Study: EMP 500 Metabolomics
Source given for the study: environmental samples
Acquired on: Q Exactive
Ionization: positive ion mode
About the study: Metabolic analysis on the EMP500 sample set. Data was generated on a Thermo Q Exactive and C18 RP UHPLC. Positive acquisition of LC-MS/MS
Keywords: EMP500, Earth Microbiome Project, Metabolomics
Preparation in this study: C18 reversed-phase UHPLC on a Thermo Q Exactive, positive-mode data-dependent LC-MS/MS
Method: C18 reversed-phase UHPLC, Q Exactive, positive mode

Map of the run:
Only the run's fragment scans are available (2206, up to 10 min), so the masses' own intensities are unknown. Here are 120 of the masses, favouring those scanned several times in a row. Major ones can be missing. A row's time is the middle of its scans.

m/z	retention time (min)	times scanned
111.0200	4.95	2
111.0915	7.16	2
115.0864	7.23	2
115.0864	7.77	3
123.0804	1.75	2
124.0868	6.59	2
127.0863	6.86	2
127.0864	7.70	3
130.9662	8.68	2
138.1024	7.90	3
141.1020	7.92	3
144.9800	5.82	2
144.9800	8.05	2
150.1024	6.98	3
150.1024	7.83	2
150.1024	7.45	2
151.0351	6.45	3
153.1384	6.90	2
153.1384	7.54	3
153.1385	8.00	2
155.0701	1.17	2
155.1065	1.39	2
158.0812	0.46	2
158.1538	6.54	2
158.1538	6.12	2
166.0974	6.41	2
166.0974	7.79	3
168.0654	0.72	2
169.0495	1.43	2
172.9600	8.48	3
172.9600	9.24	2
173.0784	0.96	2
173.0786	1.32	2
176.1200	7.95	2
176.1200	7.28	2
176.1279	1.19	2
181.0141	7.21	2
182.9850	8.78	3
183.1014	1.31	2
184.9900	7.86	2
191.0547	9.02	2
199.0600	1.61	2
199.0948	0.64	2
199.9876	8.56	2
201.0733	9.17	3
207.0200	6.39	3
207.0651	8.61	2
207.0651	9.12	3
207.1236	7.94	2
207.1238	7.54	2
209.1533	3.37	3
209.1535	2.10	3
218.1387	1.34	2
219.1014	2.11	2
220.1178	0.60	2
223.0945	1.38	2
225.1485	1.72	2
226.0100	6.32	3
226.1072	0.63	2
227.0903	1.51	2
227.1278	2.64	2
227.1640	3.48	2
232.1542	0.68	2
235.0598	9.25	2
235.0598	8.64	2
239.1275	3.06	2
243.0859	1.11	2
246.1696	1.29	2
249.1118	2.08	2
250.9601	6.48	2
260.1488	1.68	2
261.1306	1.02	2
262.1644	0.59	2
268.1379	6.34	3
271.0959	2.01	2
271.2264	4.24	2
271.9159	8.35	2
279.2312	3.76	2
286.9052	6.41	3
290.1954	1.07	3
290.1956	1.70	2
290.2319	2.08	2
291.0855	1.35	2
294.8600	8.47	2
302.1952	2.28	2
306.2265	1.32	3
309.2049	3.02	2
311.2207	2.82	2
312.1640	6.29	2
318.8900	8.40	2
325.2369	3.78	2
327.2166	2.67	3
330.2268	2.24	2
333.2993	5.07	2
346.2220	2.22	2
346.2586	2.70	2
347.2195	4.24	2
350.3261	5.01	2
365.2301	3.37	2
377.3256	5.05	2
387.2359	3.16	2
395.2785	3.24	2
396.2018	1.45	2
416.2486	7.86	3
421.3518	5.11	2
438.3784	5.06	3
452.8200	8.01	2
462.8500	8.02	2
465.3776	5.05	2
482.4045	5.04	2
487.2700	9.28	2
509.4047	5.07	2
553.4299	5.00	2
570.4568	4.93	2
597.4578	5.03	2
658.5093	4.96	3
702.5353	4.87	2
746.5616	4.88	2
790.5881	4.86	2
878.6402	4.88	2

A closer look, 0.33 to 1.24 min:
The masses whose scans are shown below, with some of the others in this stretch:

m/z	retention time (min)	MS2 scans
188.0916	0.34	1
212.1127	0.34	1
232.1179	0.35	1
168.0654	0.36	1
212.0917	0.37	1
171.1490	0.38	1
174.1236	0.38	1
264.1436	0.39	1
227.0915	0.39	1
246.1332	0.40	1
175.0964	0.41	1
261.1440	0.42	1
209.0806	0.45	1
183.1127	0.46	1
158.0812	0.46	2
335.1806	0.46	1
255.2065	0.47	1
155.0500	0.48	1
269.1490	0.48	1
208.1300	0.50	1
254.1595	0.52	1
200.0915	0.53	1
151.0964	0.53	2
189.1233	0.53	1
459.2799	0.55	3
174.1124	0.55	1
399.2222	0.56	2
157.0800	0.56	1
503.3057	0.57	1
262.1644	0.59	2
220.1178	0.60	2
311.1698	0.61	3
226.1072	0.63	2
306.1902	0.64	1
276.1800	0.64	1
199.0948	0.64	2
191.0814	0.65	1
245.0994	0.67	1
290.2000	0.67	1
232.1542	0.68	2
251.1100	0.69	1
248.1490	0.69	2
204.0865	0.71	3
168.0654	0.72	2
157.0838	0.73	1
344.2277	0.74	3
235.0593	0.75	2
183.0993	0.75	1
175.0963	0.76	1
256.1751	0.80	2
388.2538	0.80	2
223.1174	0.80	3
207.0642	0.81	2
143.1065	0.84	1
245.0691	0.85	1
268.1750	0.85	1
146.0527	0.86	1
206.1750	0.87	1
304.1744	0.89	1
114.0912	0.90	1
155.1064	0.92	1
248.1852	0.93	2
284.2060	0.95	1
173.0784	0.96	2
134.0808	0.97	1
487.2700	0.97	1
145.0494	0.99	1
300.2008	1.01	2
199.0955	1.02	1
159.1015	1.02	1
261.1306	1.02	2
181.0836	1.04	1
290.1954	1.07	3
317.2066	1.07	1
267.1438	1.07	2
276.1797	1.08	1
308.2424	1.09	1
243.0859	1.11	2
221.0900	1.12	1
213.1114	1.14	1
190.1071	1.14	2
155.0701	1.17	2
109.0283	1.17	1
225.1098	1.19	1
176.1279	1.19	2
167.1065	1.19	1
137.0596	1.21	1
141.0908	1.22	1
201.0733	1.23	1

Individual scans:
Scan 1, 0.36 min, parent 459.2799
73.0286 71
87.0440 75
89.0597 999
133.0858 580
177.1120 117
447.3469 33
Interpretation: Tentatively decaethylene glycol, OCCOCCOCCOCCOCCOCCOCCOCCOCCOCCO (C20H42O11, [M+H]+). (p = 0.67). Likely class: Organooxygen compounds.
Fragment ions:
  177.1120 = C8H17O4+
  133.0858 = C6H13O3+
  89.0597 = C4H9O2+
  87.0440 = C4H7O2+
  73.0286 = C3H5O2+
Structure candidates for C20H42O11 [M+H]+, most likely first:
  67% decaethylene glycol, OCCOCCOCCOCCOCCOCCOCCOCCOCCOCCO
  33% other

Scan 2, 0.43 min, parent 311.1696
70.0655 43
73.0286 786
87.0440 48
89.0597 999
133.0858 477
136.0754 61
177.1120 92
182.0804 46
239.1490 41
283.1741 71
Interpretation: Likely formula C13H26O8 ([M+H]+, ion C13H27O8+). (p = 0.97).
Fragment ions:
  283.1741 = C12H27O7+ loss of CO
  239.1490 = C10H23O6+ loss of C3H4O2
  177.1120 = C8H17O4+ loss of C5H10O4
  133.0858 = C6H13O3+ loss of C7H14O5
  89.0597 = C4H9O2+
  87.0440 = C4H7O2+
  73.0286 = C3H5O2+
Structure candidates for C13H26O8 [M+H]+, most likely first:
  57% O=COCCOCCOCCOCCOCCOCCO
  3% O=C(O)CCOCCOCCOCCOCCOCCO
  40% other

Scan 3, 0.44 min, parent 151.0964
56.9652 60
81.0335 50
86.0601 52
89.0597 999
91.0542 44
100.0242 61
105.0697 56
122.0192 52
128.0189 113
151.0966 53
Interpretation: Likely formula C6H14O4 ([M+H]+, ion C6H15O4+). (p = 0.94). Likely class: Organooxygen compounds.
Fragment ions:
  151.0966 = C6H15O4+ precursor
  89.0597 = C4H9O2+ loss of C2H6O2
  81.0335 = C5H5O+
Structure candidates for C6H14O4 [M+H]+, most likely first:
  47% Triethylene glycol, OCCOCCOCCO
  53% other

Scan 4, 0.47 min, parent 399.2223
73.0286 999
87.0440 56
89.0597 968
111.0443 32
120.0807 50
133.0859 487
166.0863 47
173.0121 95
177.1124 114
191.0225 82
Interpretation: Likely formula C17H34O10 ([M+H]+, ion C17H35O10+). (p = 0.92).
Fragment ions:
  177.1124 = C8H17O4+
  133.0859 = C6H13O3+
  89.0597 = C4H9O2+
  87.0440 = C4H7O2+
  73.0286 = C3H5O2+
Structure candidates for C17H34O10 [M+H]+, most likely first:
  17% O=COCCOCCOCCOCCOCCOCCOCCOCCO (in silico)
  15% O=C(O)CCOCCOCCOCCOCCOCCOCCOCCO
  68% other

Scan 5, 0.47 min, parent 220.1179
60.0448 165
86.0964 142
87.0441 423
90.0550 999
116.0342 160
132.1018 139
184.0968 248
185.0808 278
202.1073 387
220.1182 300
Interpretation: The ion is C9H18NO5+. (p = 1.00).
Fragment ions:
  220.1182 = C9H18NO5+ precursor
  202.1073 = C9H16NO4+ loss of H2O
  185.0808 = C9H13O4+ loss of H2O + NH3
  184.0968 = C9H14NO3+ loss of 2 H2O
  132.1018 = C6H14NO2+ loss of C3H4O3
  116.0342 = C4H6NO3+ loss of C5H12O2
  90.0550 = C3H8NO2+ loss of C6H10O3
  87.0441 = C4H7O2+ loss of C5H11NO3
  86.0964 = C5H12N+ loss of C4H6O5
  60.0448 = C2H6NO+ loss of C7H12O4

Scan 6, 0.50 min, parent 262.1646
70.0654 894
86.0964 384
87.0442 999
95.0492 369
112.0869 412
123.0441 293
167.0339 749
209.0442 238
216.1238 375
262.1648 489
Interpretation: A weak lead: CAR 5:0;O, C12H23NO5, [M+H]+. This scan alone may not settle the call. (p = 0.52).
Fragment ions:
  262.1648 = C12H24NO5+ precursor
  216.1238 = C10H18NO4+ loss of C2H6O
  123.0441 = C7H7O2+
  95.0492 = C6H7O+
  87.0442 = C4H7O2+ loss of C8H17NO3
  86.0964 = C5H12N+ loss of C7H12O5
  70.0654 = C4H8N+ loss of C8H16O5

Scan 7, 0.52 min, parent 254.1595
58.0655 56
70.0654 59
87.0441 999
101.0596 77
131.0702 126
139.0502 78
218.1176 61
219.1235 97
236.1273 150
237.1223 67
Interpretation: The ion is C10H24NO6+. (p = 0.92).
Fragment ions:
  219.1235 = C10H19O5+ loss of H2O + NH3
  131.0702 = C6H11O3+
  101.0596 = C5H9O2+
  87.0441 = C4H7O2+
  70.0654 = C4H8N+
  58.0655 = C3H8N+ loss of C7H16O6

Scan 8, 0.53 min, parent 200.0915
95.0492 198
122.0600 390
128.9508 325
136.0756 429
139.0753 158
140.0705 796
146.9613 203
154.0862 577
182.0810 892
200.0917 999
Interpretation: The ion is C9H14NO4+. (p = 0.96).
Fragment ions:
  200.0917 = C9H14NO4+ precursor
  182.0810 = C9H12NO3+ loss of H2O
  154.0862 = C8H12NO2+ loss of CH2O2
  140.0705 = C7H10NO2+ loss of C2H4O2
  139.0753 = C8H11O2+ loss of CH3NO2
  136.0756 = C8H10NO+ loss of CH2O2 + H2O
  122.0600 = C7H8NO+ loss of C2H6O3
  95.0492 = C6H7O+ loss of C3H7NO3

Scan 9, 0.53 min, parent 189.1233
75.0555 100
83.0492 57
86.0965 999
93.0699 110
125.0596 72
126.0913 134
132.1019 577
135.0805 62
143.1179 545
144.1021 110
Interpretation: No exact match. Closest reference: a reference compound, CCC(=O)NC(CC(C)C)C(=O)O ([M+H]+ 188.1281), shifted by +0.9952 (+N -CH). Formula C8H16N2O3, [M+H]+. The link is tentative.
Fragment ions:
  144.1021 = C7H14NO2+ loss of CH3NO
  143.1179 = C7H15N2O+ loss of CH2O2
  132.1019 = C6H14NO2+ loss of C2H3NO
  126.0913 = C7H12NO+ loss of CH5NO2
  125.0596 = C7H9O2+
  93.0699 = C7H9+
  86.0965 = C5H12N+ loss of C3H5NO3
  83.0492 = C5H7O+ loss of C3H10N2O2

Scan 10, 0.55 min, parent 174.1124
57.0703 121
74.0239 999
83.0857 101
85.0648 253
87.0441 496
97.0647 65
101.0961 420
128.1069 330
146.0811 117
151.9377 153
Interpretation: Likely formula C8H15NO3 ([M+H]+, ion C8H16NO3+). (p = 0.99). Likely class: Carboxylic acids and derivatives.
Fragment ions:
  146.0811 = C6H12NO3+ loss of C2H4
  128.1069 = C7H14NO+ loss of CH2O2
  101.0961 = C6H13O+ loss of C2H3NO2
  97.0647 = C6H9O+ loss of C2H7NO2
  87.0441 = C4H7O2+ loss of C4H9NO
  85.0648 = C5H9O+ loss of C3H7NO2
  83.0857 = C6H11+ loss of C2H5NO3
  74.0239 = C2H4NO2+ loss of C6H12O
  57.0703 = C4H9+ loss of C4H7NO3
Structure candidates for C8H15NO3 [M+H]+, most likely first:
  12% 2-amino-4-oxooctanoic acid, CCCCC(=O)CC(N)C(=O)O
  4% CC(C)CC(=O)CC(N)C(=O)O (in silico)
  84% other

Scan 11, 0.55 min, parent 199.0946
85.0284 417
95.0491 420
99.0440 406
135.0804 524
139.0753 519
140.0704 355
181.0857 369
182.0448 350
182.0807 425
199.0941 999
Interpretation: Fragments with one fitting formula: 140.0704 C7H10NO2+, 135.0804 C9H11O+, 99.0440 C5H7O2+, 95.0491 C6H7O+, 85.0284 C4H5O2+.

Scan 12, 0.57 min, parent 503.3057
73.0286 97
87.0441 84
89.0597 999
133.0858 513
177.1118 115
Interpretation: C22H46O12, seen as [M+H]+. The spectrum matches undecaethylene glycol, OCCOCCOCCOCCOCCOCCOCCOCCOCCOCCOCCO (MSI level 2). Class: Organic oxygen compounds / Organooxygen compounds.
Fragment ions:
  177.1118 = C8H17O4+
  133.0858 = C6H13O3+
  89.0597 = C4H9O2+
  87.0441 = C4H7O2+

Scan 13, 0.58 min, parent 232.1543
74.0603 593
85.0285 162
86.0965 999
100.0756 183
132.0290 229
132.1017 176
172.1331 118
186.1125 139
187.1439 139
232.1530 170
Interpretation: The ion is C11H22NO4+. (p = 1.00). Likely class: Carboxylic acids and derivatives.
Fragment ions:
  232.1530 = C11H22NO4+ precursor
  186.1125 = C9H16NO3+ loss of C2H6O
  172.1331 = C9H18NO2+ loss of C2H4O2
  132.1017 = C6H14NO2+ loss of C5H8O2
  132.0290 = C4H6NO4+ loss of C7H16
  100.0756 = C5H10NO+ loss of C6H12O3
  86.0965 = C5H12N+ loss of C6H10O4
  85.0285 = C4H5O2+ loss of C7H17NO2
  74.0603 = C3H8NO+ loss of C8H14O3

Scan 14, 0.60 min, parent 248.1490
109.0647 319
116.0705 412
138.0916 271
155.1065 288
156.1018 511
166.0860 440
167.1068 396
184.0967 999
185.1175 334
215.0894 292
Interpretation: Likely formula C11H21NO5 ([M+H]+, ion C11H22NO5+). (p = 0.84).
Fragment ions:
  185.1175 = C10H17O3+ loss of CH5NO2
  184.0967 = C9H14NO3+
  167.1068 = C10H15O2+
  166.0860 = C9H12NO2+
  156.1018 = C8H14NO2+ loss of C3H8O3
  155.1065 = C9H15O2+ loss of C2H7NO3
  138.0916 = C8H12NO+
  116.0705 = C5H10NO2+ loss of C6H12O3
  109.0647 = C7H9O+

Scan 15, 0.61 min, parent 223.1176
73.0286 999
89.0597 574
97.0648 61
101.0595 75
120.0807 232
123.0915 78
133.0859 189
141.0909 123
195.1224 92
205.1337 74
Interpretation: Best formula C9H18O6 as [M+H]+; not identified further.
Fragment ions:
  195.1224 = C8H19O5+ loss of CO
  141.0909 = C8H13O2+
  133.0859 = C6H13O3+ loss of C3H6O3
  101.0595 = C5H9O2+ loss of C4H10O4
  97.0648 = C6H9O+
  89.0597 = C4H9O2+ loss of C5H10O4
  73.0286 = C3H5O2+ loss of C6H14O4

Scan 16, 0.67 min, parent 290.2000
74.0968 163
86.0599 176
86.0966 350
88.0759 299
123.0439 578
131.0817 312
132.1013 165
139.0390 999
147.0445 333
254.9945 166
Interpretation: Fragments with one fitting formula: 88.0759 C4H10NO+, 86.0966 C5H12N+, 86.0599 C4H8NO+, 74.0968 C4H12N+. Commonly read as 86.0966 (leucine or isoleucine immonium), though other structures fit.

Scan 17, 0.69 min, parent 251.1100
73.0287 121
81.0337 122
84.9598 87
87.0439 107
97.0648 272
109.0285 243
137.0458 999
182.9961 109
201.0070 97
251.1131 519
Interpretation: Fragments with one fitting formula: 109.0285 C6H5O2+, 97.0648 C6H9O+, 87.0439 C4H7O2+, 81.0337 C5H5O+, 73.0287 C3H5O2+.

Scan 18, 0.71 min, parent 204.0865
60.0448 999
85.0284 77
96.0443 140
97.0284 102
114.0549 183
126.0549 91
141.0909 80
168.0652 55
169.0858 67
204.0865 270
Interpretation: The ion is C8H14NO5+. (p = 1.00).
Fragment ions:
  204.0865 = C8H14NO5+ precursor
  168.0652 = C8H10NO3+ loss of 2 H2O
  126.0549 = C6H8NO2+ loss of C2H6O3
  114.0549 = C5H8NO2+ loss of C3H6O3
  97.0284 = C5H5O2+ loss of C3H9NO3
  96.0443 = C5H6NO+ loss of C3H8O4
  85.0284 = C4H5O2+ loss of C4H9NO3
  60.0448 = C2H6NO+ loss of C6H8O4

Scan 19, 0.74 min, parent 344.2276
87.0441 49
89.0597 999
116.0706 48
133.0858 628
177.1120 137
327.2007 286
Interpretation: heptaethylene glycol, OCCOCCOCCOCCOCCOCCOCCO; C14H30O8, [M+NH4]+. No standard was run. (p = 0.96). Likely class: Organooxygen compounds.
Fragment ions:
  327.2007 = C14H31O8+ loss of NH3
  177.1120 = C8H17O4+
  133.0858 = C6H13O3+
  89.0597 = C4H9O2+
  87.0441 = C4H7O2+
Structure candidates for C14H30O8 [M+NH4]+, most likely first:
  96% heptaethylene glycol, OCCOCCOCCOCCOCCOCCOCCO
  4% other

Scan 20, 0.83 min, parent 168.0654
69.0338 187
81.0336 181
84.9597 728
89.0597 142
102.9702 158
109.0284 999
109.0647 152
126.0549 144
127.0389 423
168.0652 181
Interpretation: The ion is C8H10NO3+. (p = 0.96).
Fragment ions:
  168.0652 = C8H10NO3+ precursor
  127.0389 = C6H7O3+ loss of C2H3N
  126.0549 = C6H8NO2+ loss of C2H2O
  109.0647 = C7H9O+ loss of CHNO2
  109.0284 = C6H5O2+ loss of C2H5NO
  81.0336 = C5H5O+ loss of C3H5NO2
  69.0338 = C4H5O+ loss of C4H5NO2

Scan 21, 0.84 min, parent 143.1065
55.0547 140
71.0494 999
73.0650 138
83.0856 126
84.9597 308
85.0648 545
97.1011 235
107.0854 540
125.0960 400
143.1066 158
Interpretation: The ion is C8H15O2+. (p = 1.00).
Fragment ions:
  143.1066 = C8H15O2+ precursor
  125.0960 = C8H13O+ loss of H2O
  107.0854 = C8H11+ loss of 2 H2O
  97.1011 = C7H13+ loss of CH2O2
  85.0648 = C5H9O+ loss of C3H6O
  83.0856 = C6H11+ loss of C2H4O2
  73.0650 = C4H9O+ loss of C4H6O
  71.0494 = C4H7O+ loss of C4H8O
  55.0547 = C4H7+ loss of C4H8O2

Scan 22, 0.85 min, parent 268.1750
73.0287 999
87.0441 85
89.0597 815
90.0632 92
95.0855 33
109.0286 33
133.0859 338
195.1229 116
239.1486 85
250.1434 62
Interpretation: Likely formula C11H22O6 ([M+NH4]+, ion C11H26NO6+). (p = 0.97).
Fragment ions:
  239.1486 = C10H23O6+ loss of CH3N
  195.1229 = C8H19O5+ loss of C3H7NO
  133.0859 = C6H13O3+ loss of C5H13NO3
  89.0597 = C4H9O2+ loss of C7H17NO4
  87.0441 = C4H7O2+
  73.0287 = C3H5O2+
Structure candidates for C11H22O6 [M+NH4]+, most likely first:
  10% CCOCCOCCOCCOCCOC=O (in silico)
  9% 3-[2-[2-[2-(2-hydroxyethoxy)ethoxy]ethoxy]ethoxy]propanal, O=CCCOCCOCCOCCOCCO
  4% 2-[2-[2-[2-(oxiran-2-ylmethoxy)ethoxy]ethoxy]ethoxy]ethanol, OCCOCCOCCOCCOCC1CO1
  77% other

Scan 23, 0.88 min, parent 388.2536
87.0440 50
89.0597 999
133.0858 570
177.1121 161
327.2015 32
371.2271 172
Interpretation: Octaethylene glycol, OCCOCCOCCOCCOCCOCCOCCOCCO; C16H34O9, [M+NH4]+. No standard was run. (p = 0.91). Likely class: Organooxygen compounds.
Fragment ions:
  371.2271 = C16H35O9+ loss of NH3
  177.1121 = C8H17O4+
  133.0858 = C6H13O3+
  89.0597 = C4H9O2+
  87.0440 = C4H7O2+
Structure candidates for C16H34O9 [M+NH4]+, most likely first:
  91% Octaethylene glycol, OCCOCCOCCOCCOCCOCCOCCOCCO
  9% other

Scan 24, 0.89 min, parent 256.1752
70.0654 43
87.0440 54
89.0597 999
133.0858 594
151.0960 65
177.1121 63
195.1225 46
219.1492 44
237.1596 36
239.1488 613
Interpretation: pentaethylene glycol, OCCOCCOCCOCCOCCO; C10H22O6, [M+NH4]+. No standard was run. (p = 0.90). Likely class: Organooxygen compounds.
Fragment ions:
  239.1488 = C10H23O6+ loss of NH3
  195.1225 = C8H19O5+ loss of C2H7NO
  177.1121 = C8H17O4+
  151.0960 = C6H15O4+ loss of C4H11NO2
  133.0858 = C6H13O3+
  89.0597 = C4H9O2+
  87.0440 = C4H7O2+
Structure candidates for C10H22O6 [M+NH4]+, most likely first:
  90% pentaethylene glycol, OCCOCCOCCOCCOCCO
  10% other

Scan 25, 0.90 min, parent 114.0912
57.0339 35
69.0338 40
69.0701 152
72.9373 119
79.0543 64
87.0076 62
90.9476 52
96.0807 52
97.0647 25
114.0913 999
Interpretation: The ion is C6H12NO+. (p = 1.00).
Fragment ions:
  114.0913 = C6H12NO+ precursor
  97.0647 = C6H9O+ loss of NH3
  96.0807 = C6H10N+ loss of H2O
  79.0543 = C6H7+ loss of H2O + NH3
  69.0701 = C5H9+ loss of CH3NO
  69.0338 = C4H5O+ loss of C2H7N
  57.0339 = C3H5O+ loss of C3H7N

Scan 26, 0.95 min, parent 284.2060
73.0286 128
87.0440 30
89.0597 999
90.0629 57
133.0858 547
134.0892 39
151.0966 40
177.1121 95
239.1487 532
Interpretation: Likely formula C12H26O6 ([M+NH4]+, ion C12H30NO6+). (p = 0.92). Likely class: Organooxygen compounds.
Fragment ions:
  239.1487 = C10H23O6+ loss of C2H7N
  151.0966 = C6H15O4+ loss of C6H15NO2
  133.0858 = C6H13O3+
  89.0597 = C4H9O2+
  73.0286 = C3H5O2+
Structure candidates for C12H26O6 [M+NH4]+, most likely first:
  54% 3,6,9,12,15-Pentaoxaheptadecan-1-ol, CCOCCOCCOCCOCCOCCO
  46% other

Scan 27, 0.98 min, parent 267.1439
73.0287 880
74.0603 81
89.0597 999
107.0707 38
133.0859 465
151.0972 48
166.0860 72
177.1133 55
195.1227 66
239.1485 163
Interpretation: Likely formula C11H22O7 ([M+H]+, ion C11H23O7+). (p = 0.98). Likely class: Carboxylic acids and derivatives.
Fragment ions:
  239.1485 = C10H23O6+ loss of CO
  195.1227 = C8H19O5+ loss of C3H4O2
  151.0972 = C6H15O4+ loss of C5H8O3
  133.0859 = C6H13O3+ loss of C5H10O4
  89.0597 = C4H9O2+ loss of C7H14O5
  73.0287 = C3H5O2+ loss of C8H18O5
Structure candidates for C11H22O7 [M+H]+, most likely first:
  22% O=COCCOCCOCCOCCOCCO (in silico)
  78% other

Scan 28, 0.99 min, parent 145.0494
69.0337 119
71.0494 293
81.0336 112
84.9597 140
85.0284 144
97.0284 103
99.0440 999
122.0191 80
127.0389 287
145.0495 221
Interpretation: Level 3: related to the [M+H-H2O]+ ion of Monomethyl glutaric acid, COC(=O)CCCC(=O)O, with +O (+15.9949 Da). That gives C6H9O4+. Most simply an extra oxygen (hydroxylated or oxidized form), position undetermined. The formula is firmer than the structure.
Fragment ions:
  145.0495 = C6H9O4+ precursor
  127.0389 = C6H7O3+ loss of H2O
  99.0440 = C5H7O2+ loss of CH2O2
  97.0284 = C5H5O2+ loss of CH4O2
  85.0284 = C4H5O2+ loss of C2H4O2
  81.0336 = C5H5O+ loss of CH2O2 + H2O
  71.0494 = C4H7O+ loss of C2H2O3
  69.0337 = C4H5O+ loss of C2H4O3

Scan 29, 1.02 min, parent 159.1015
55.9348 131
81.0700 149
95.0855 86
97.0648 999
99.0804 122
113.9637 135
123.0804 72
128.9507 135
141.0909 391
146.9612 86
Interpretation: Likely formula C8H14O3 ([M+H]+, ion C8H15O3+). (p = 0.97).
Fragment ions:
  141.0909 = C8H13O2+ loss of H2O
  123.0804 = C8H11O+ loss of 2 H2O
  99.0804 = C6H11O+ loss of C2H4O2
  97.0648 = C6H9O+ loss of C2H6O2
  95.0855 = C7H11+ loss of CH2O2 + H2O
  81.0700 = C6H9+ loss of C2H6O3

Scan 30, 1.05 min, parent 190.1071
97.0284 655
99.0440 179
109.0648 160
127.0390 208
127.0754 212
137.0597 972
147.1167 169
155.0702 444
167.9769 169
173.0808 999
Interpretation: The ion is C8H16NO4+. (p = 1.00).
Fragment ions:
  173.0808 = C8H13O4+ loss of NH3
  155.0702 = C8H11O3+ loss of H2O + NH3
  137.0597 = C8H9O2+ loss of 2 H2O + NH3
  127.0754 = C7H11O2+ loss of CH5NO2
  127.0390 = C6H7O3+
  109.0648 = C7H9O+
  99.0440 = C5H7O2+ loss of C3H9NO2
  97.0284 = C5H5O2+

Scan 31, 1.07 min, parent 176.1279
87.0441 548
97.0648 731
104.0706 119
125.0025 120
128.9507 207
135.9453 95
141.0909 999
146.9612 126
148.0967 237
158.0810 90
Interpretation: The ion is C8H18NO3+. (p = 1.00).
Fragment ions:
  141.0909 = C8H13O2+ loss of H2O + NH3
  97.0648 = C6H9O+
  87.0441 = C4H7O2+ loss of C4H11NO

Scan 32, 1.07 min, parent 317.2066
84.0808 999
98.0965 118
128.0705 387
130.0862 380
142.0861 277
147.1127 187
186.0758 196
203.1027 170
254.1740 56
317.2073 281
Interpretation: Likely formula C15H28N2O5 ([M+H]+, ion C15H29N2O5+). (p = 0.85). Likely class: Carboxylic acids and derivatives.
Fragment ions:
  317.2073 = C15H29N2O5+ precursor
  254.1740 = C14H24NO3+ loss of CH5NO2
  203.1027 = C8H15N2O4+ loss of C7H14O
  186.0758 = C8H12NO4+ loss of C7H17NO
  147.1127 = C6H15N2O2+ loss of C9H14O3
  142.0861 = C7H12NO2+ loss of C8H17NO3
  130.0862 = C6H12NO2+ loss of C9H17NO3
  128.0705 = C6H10NO2+ loss of C9H19NO3
  98.0965 = C6H12N+
  84.0808 = C5H10N+

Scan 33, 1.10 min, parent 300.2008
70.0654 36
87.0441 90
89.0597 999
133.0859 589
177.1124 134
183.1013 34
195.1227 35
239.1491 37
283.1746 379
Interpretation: Hexaethylene glycol, OCCOCCOCCOCCOCCOCCO; C12H26O7, [M+NH4]+. No standard was run. (p = 0.94). Likely class: Organooxygen compounds.
Fragment ions:
  283.1746 = C12H27O7+ loss of NH3
  133.0859 = C6H13O3+
  89.0597 = C4H9O2+
  87.0441 = C4H7O2+
Structure candidates for C12H26O7 [M+NH4]+, most likely first:
  94% Hexaethylene glycol, OCCOCCOCCOCCOCCOCCO
  6% other

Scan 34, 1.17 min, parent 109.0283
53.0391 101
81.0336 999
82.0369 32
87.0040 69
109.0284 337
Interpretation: The ion is C6H5O2+. (p = 1.00).
Fragment ions:
  109.0284 = C6H5O2+ precursor
  81.0336 = C5H5O+ loss of CO
  53.0391 = C4H5+ loss of C2O2

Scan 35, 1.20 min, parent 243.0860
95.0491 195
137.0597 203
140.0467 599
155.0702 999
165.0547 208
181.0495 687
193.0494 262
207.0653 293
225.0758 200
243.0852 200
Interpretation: Likely formula C11H14O6 ([M+H]+, ion C11H15O6+). (p = 0.99).
Fragment ions:
  243.0852 = C11H15O6+ precursor
  225.0758 = C11H13O5+ loss of H2O
  207.0653 = C11H11O4+ loss of 2 H2O
  193.0494 = C10H9O4+
  181.0495 = C9H9O4+ loss of C2H6O2
  165.0547 = C9H9O3+ loss of C2H6O3
  155.0702 = C8H11O3+ loss of C3H4O3
  140.0467 = C7H8O3+•
  137.0597 = C8H9O2+ loss of C3H6O4
  95.0491 = C6H7O+ loss of C5H8O5
Structure candidates for C11H14O6 [M+H]+, most likely first:
  48% 2,3-dihydroxy-1-(4-hydroxy-3,5-dimethoxyphenyl)propan-1-one, COc1cc(C(=O)C(O)CO)cc(OC)c1O
  4% methyl 2-hydroxy-2-(4-hydroxy-3,5-dimethoxyphenyl)acetate, COC(=O)C(O)c1cc(OC)c(O)c(OC)c1
  48% other

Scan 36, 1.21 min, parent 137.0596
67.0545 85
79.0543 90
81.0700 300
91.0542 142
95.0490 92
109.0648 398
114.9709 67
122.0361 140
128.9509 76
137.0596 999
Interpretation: The ion is C8H9O2+. (p = 1.00).
Fragment ions:
  137.0596 = C8H9O2+ precursor
  122.0361 = C7H6O2+•
  109.0648 = C7H9O+ loss of CO
  95.0490 = C6H7O+ loss of C2H2O
  91.0542 = C7H7+ loss of CH2O2
  81.0700 = C6H9+ loss of C2O2
  79.0543 = C6H7+ loss of C2H2O2
  67.0545 = C5H7+ loss of C3H2O2

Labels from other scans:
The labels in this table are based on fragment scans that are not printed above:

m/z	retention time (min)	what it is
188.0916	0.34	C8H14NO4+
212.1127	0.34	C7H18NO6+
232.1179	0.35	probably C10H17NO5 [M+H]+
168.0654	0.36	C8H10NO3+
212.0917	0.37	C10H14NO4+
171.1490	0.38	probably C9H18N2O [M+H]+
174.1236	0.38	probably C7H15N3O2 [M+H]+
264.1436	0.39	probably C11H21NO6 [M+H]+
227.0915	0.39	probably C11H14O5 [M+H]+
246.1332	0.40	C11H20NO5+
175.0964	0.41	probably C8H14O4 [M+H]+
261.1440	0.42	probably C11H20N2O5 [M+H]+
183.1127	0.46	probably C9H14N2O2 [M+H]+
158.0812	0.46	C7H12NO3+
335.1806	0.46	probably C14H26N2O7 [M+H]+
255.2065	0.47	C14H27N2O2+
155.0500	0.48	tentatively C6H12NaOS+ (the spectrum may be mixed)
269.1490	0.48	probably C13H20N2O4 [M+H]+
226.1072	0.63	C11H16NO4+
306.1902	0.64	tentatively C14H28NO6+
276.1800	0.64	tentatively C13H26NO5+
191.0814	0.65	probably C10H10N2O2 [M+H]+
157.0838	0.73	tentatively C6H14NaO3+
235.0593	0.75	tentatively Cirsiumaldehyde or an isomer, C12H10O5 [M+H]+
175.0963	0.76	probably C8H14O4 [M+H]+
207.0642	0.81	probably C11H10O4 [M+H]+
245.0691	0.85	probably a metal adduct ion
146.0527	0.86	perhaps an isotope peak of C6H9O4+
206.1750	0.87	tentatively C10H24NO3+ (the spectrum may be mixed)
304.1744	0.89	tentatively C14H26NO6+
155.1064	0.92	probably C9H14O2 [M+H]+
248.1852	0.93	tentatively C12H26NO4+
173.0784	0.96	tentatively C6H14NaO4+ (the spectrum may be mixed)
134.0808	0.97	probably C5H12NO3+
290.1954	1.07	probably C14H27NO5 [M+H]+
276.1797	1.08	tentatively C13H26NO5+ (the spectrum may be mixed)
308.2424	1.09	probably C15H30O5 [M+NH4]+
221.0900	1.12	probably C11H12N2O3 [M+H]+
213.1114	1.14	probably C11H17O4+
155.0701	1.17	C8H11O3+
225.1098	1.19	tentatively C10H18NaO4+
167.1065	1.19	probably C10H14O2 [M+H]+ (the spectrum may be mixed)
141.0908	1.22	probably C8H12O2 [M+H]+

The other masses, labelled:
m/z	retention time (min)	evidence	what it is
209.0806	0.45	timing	probably [M+H-H2O]+ of the molecule that gives 227.0915 (C11H14O5)
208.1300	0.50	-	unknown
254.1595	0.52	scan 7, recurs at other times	C10H24NO6+ (perhaps background, or a peak's tail)
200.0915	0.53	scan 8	C9H14NO4+
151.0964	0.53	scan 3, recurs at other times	probably C6H14O4 [M+H]+ (perhaps background, or a peak's tail)
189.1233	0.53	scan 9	probably C8H16N2O3 [M+H]+
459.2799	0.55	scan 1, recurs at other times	tentatively decaethylene glycol, C20H42O11 [M+H]+, usually a lab contaminant (perhaps background, or a peak's tail)
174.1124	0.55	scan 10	probably C8H15NO3 [M+H]+
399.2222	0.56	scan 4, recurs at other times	probably C17H34O10 [M+H]+ (perhaps background, or a peak's tail)
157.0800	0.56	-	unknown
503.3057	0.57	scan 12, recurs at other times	putatively undecaethylene glycol, C22H46O12 [M+H]+, usually a lab contaminant (perhaps background, or a peak's tail)
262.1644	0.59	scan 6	tentatively CAR 5:0;O, C12H23NO5 [M+H]+
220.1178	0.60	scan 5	C9H18NO5+
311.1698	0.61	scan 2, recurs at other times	probably C13H26O8 [M+H]+ (perhaps background, or a peak's tail)
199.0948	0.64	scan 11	unknown
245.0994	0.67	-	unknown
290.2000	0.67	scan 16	unknown
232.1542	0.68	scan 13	C11H22NO4+
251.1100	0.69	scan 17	unknown
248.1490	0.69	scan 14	probably C11H21NO5 [M+H]+
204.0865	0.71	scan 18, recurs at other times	C8H14NO5+ (perhaps background, or a peak's tail)
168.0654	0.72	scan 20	C8H10NO3+
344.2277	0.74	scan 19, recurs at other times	heptaethylene glycol, C14H30O8 [M+NH4]+, usually a lab contaminant (perhaps background, or a peak's tail)
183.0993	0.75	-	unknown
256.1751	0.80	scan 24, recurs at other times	pentaethylene glycol, C10H22O6 [M+NH4]+, usually a lab contaminant (perhaps background, or a peak's tail)
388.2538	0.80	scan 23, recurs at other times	Octaethylene glycol, C16H34O9 [M+NH4]+, usually a lab contaminant (perhaps background, or a peak's tail)
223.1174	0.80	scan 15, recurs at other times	probably C9H18O6 [M+H]+ (perhaps background, or a peak's tail)
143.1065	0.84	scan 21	C8H15O2+
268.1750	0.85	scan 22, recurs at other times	probably C11H22O6 [M+NH4]+ (perhaps background, or a peak's tail)
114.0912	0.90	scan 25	C6H12NO+
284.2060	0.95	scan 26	probably C12H26O6 [M+NH4]+
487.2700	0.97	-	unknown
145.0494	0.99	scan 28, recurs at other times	C6H9O4+ (perhaps background, or a peak's tail)
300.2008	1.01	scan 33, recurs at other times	Hexaethylene glycol, C12H26O7 [M+NH4]+, usually a lab contaminant (perhaps background, or a peak's tail)
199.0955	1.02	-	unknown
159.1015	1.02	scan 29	probably C8H14O3 [M+H]+
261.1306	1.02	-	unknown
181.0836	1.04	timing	probably [M+Na]+ of the molecule that gives 159.1015 (C8H14O3)
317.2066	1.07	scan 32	probably C15H28N2O5 [M+H]+
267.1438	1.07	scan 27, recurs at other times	probably C11H22O7 [M+H]+ (perhaps background, or a peak's tail)
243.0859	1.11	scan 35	probably C11H14O6 [M+H]+
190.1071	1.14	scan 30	C8H16NO4+
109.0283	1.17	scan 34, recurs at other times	C6H5O2+ (perhaps background, or a peak's tail)
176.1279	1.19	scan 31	C8H18NO3+
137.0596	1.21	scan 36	C8H9O2+
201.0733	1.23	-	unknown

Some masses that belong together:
- At 0.39 min, 2 masses probably come from one molecule, C11H14O5: 227.0915 [M+H]+ and 209.0806 [M+H-H2O]+.
- At 1.02 min, 2 masses probably come from one molecule, C8H14O3: 159.1015 [M+H]+ and 181.0836 [M+Na]+.